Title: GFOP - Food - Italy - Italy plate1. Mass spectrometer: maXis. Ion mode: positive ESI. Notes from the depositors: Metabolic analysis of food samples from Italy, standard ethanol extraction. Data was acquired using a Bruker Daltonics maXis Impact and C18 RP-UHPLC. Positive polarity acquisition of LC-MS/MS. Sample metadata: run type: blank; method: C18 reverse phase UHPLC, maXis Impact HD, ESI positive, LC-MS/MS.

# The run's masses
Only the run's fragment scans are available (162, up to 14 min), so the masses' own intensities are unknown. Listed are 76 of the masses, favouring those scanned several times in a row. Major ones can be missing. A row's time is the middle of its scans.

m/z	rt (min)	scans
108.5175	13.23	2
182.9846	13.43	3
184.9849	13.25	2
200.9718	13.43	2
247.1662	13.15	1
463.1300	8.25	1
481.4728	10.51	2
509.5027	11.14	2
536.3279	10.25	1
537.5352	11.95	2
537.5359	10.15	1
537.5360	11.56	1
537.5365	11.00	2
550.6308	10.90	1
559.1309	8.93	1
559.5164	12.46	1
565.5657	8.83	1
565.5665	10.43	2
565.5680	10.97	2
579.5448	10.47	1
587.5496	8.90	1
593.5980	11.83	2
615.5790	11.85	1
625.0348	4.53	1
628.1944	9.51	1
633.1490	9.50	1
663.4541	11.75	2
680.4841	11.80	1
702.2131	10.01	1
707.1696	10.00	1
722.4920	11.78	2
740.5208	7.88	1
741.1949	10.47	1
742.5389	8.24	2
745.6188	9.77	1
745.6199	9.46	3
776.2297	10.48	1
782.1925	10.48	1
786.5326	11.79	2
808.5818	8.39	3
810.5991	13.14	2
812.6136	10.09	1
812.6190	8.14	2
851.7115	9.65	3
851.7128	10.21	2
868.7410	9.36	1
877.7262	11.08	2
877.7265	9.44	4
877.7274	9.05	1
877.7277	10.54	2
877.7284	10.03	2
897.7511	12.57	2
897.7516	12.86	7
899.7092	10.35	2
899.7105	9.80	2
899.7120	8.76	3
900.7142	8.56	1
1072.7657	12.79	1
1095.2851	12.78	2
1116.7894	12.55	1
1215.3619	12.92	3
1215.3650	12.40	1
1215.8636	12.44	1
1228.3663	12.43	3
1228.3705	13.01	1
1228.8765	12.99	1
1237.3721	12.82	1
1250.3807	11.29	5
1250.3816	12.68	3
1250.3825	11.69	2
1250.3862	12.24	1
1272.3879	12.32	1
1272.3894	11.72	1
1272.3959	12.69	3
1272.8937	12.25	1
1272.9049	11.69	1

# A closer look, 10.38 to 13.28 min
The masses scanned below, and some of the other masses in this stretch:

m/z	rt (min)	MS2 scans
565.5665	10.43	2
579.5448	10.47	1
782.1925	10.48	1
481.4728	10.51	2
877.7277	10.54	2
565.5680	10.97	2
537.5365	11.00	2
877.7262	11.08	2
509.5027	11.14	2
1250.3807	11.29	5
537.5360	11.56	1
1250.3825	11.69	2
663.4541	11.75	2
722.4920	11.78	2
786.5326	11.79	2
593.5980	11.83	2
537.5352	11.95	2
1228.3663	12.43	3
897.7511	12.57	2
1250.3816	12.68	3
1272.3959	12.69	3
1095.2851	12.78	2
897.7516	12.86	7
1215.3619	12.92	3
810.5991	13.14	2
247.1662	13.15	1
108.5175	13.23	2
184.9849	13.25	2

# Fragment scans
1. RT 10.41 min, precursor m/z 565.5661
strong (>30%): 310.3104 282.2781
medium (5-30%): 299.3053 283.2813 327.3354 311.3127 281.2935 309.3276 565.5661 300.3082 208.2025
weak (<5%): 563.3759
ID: [M+H]+ of C36H72N2O2; a weak lead is N-[2-(hexadecanoylamino)ethyl]octadecanamide, CCCCCCCCCCCCCCCCCC(=O)NCCNC(=O)CCCCCCCCCCCCCCC or something close to it. Class: Fatty Acyls.
Candidates for C36H72N2O2 [M+H]+, with the chance of each: N-[2-(hexadecanoylamino)ethyl]octadecanamide, CCCCCCCCCCCCCCCCCC(=O)NCCNC(=O)CCCCCCCCCCCCCCC, p=0.43; something else, p=0.57
Assigned peaks: 281.2935: C18H37N2+; 282.2781: C18H36NO+; 299.3053: C18H39N2O+; 309.3276: C20H41N2+; 310.3104: C20H40NO+; 327.3354: C20H43N2O+; 565.5661: C36H73N2O2+ precursor

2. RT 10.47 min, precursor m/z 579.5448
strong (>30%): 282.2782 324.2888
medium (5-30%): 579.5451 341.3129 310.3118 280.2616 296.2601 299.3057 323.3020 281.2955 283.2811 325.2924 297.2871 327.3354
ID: Ion C36H71N2O3+, likely [M+H]+ of C36H70N2O3; structure open. Class: Fatty Acyls.
Candidates for C36H70N2O3 [M+H]+, with the chance of each: CCCCCCCCCCCCCCCC(=O)NCCN(C(C)=O)C(=O)CCCCCCCCCCCCCCC (in silico), p=0.22; something else, p=0.78
Assigned peaks: 280.2616: C18H34NO+; 281.2955: C18H37N2+; 282.2782: C18H36NO+; 297.2871: C18H37N2O+; 299.3057: C18H39N2O+; 310.3118: C20H40NO+; 323.3020: C20H39N2O+; 324.2888: C20H38NO2+; 327.3354: C20H43N2O+; 341.3129: C20H41N2O2+; 579.5451: C36H71N2O3+ precursor

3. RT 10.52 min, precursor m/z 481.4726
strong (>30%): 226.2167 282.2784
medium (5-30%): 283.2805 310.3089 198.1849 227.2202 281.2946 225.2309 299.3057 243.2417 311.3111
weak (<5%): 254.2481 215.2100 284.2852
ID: Ion C30H61N2O2+, likely [M+H]+ of C30H60N2O2; structure open.
Candidates for C30H60N2O2 [M+H]+, with the chance of each: CCCCCCCCCCCCCCCC(=O)NCCNC(=O)CCCCCCCCCCC (in silico), p=0.18; something else, p=0.82
Assigned peaks: 198.1849: C12H24NO+; 215.2100: C12H27N2O+; 225.2309: C14H29N2+; 226.2167: C14H28NO+; 243.2417: C14H31N2O+; 254.2481: C16H32NO+; 281.2946: C18H37N2+; 282.2784: C18H36NO+ loss of C12H25NO; 299.3057: C18H39N2O+ loss of C12H22O; 310.3089: C20H40NO+ loss of C10H21NO

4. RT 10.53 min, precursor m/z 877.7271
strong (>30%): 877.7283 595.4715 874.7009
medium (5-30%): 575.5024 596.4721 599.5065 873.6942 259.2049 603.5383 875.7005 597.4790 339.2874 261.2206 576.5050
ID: Ion C57H97O6+, likely [M+H]+ of C57H96O6; structure open.

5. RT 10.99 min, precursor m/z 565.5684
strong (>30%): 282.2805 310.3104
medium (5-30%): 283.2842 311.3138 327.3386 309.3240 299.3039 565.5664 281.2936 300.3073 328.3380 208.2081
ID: Ion formula probably C36H73N2O2+. This spectrum alone may not be enough to confirm it.

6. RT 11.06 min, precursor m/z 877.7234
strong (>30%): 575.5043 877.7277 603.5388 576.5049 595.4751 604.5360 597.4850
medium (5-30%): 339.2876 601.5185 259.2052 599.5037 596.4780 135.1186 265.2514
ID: Ion C57H97O6+, likely [M+H]+ of C57H96O6; structure open. Class: Glycerolipids.
Assigned peaks: 259.2052: C18H27O+; 265.2514: C18H33O+; 339.2876: C21H39O3+; 575.5043: C37H67O4+; 597.4850: C39H65O4+; 599.5037: C39H67O4+; 601.5185: C39H69O4+; 604.5360: C39H72O4+•; 877.7277: C57H97O6+ precursor

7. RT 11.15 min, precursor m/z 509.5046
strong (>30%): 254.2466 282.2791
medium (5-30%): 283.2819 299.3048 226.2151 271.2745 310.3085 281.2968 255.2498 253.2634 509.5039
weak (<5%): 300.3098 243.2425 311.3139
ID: [M+H]+ of C32H64N2O2; a weak lead is N-[2-(tetradecanoylamino)ethyl]hexadecanamide, CCCCCCCCCCCCCCCC(=O)NCCNC(=O)CCCCCCCCCCCCC or something close to it. Class: Fatty Acyls.
Assigned peaks: 226.2151: C14H28NO+; 243.2425: C14H31N2O+; 253.2634: C16H33N2+; 254.2466: C16H32NO+; 271.2745: C16H35N2O+; 282.2791: C18H36NO+; 299.3048: C18H39N2O+; 310.3085: C20H40NO+ loss of C12H25NO; 509.5039: C32H65N2O2+ precursor

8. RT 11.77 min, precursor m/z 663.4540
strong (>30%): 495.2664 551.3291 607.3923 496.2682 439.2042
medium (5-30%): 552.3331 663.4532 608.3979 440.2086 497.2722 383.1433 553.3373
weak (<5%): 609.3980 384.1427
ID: Neutral formula C42H63O4P ([M+H]+); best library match Tris(2,4-di-tert-butylphenyl)phosphate, SMILES CC(C)(C)c1ccc(OP(=O)(Oc2ccc(C(C)(C)C)cc2C(C)(C)C)Oc2ccc(C(C)(C)C)cc2C(C)(C)C)c(C(C)(C)C)c1. (Organic phosphoric acids and derivatives).
Assigned peaks: 439.2042: C26H32O4P+; 495.2664: C30H40O4P+ loss of C12H24; 551.3291: C34H48O4P+ loss of C8H16; 607.3923: C38H56O4P+ loss of C4H8; 663.4532: C42H64O4P+ precursor

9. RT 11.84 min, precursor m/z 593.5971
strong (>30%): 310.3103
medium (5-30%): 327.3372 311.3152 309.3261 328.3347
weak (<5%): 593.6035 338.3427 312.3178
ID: Likely CCCCCCCCCCCCCCCCCC(=O)NCCNC(=O)CCCCCCCCCCCCCCCCC or a close isomer (C38H76N2O2, [M+H]+). Class: Fatty Acyls.
Assigned peaks: 309.3261: C20H41N2+; 310.3103: C20H40NO+; 327.3372: C20H43N2O+

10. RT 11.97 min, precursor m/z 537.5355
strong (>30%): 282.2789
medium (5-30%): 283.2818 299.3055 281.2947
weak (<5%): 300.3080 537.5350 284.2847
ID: [M+H]+ of C34H68N2O2; a weak lead is N-[2-(hexadecanoylamino)ethyl]hexadecanamide, CCCCCCCCCCCCCCCC(=O)NCCNC(=O)CCCCCCCCCCCCCCC or something close to it. Class: Fatty Acyls.
Assigned peaks: 281.2947: C18H37N2+; 282.2789: C18H36NO+; 299.3055: C18H39N2O+; 537.5350: C34H69N2O2+ precursor

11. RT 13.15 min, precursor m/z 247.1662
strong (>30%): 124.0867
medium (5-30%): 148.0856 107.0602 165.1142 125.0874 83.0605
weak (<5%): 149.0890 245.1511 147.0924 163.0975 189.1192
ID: Ion formula probably C12H19N6+.
Assigned peaks: 83.0605: C4H7N2+ loss of C8H12N4; 107.0602: C6H7N2+ loss of C6H12N4; 124.0867: C6H10N3+ loss of C6H9N3; 148.0856: C8H10N3+ loss of C4H9N3

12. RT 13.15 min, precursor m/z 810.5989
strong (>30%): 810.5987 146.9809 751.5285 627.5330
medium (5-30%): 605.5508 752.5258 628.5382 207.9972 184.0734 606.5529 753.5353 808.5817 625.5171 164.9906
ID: Ion formula C44H86NNaO8P+; adduct and structure open. Class: Glycerophospholipids.
Assigned peaks: 146.9809: C2H5NaO4P+; 164.9906: C2H7NaO5P+; 207.9972: C3H8NNaO6P+; 810.5987: C44H86NNaO8P+ precursor

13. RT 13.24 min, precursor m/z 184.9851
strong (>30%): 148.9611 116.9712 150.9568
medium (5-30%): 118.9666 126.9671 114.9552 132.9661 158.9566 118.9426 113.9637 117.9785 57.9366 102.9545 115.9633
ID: Reads as inorganic or metal-containing ion.

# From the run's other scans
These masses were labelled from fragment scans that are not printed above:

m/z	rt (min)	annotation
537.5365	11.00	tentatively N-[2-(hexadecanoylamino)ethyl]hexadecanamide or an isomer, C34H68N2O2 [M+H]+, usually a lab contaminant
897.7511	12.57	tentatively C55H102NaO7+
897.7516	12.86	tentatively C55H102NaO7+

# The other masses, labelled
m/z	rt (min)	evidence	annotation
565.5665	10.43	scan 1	tentatively N-[2-(hexadecanoylamino)ethyl]octadecanamide or an isomer, C36H72N2O2 [M+H]+, usually a lab contaminant
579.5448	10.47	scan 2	probably C36H70N2O3 [M+H]+
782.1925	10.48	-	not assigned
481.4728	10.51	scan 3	probably C30H60N2O2 [M+H]+
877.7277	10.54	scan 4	probably C57H96O6 [M+H]+
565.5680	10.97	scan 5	tentatively C36H73N2O2+
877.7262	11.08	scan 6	probably C57H96O6 [M+H]+
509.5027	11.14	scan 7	tentatively N-[2-(tetradecanoylamino)ethyl]hexadecanamide or an isomer, C32H64N2O2 [M+H]+, usually a lab contaminant
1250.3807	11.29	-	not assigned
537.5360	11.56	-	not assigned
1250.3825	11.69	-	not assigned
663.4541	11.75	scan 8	putatively Tris(2,4-di-tert-butylphenyl)phosphate, C42H63O4P [M+H]+, usually a lab contaminant
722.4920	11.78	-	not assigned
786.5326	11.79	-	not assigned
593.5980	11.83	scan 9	likely CCCCCCCCCCCCCCCCCC(=O)NCCNC(=O)CCCCCCCCCCCCCCCCC or an isomer, C38H76N2O2 [M+H]+, usually a lab contaminant
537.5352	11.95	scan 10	tentatively N-[2-(hexadecanoylamino)ethyl]hexadecanamide or an isomer, C34H68N2O2 [M+H]+, usually a lab contaminant
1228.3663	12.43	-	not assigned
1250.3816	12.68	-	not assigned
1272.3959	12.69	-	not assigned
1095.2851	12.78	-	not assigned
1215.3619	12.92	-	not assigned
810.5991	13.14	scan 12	C44H86NNaO8P+
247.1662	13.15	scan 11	tentatively C12H19N6+
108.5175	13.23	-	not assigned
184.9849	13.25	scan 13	probably an inorganic or metal-containing ion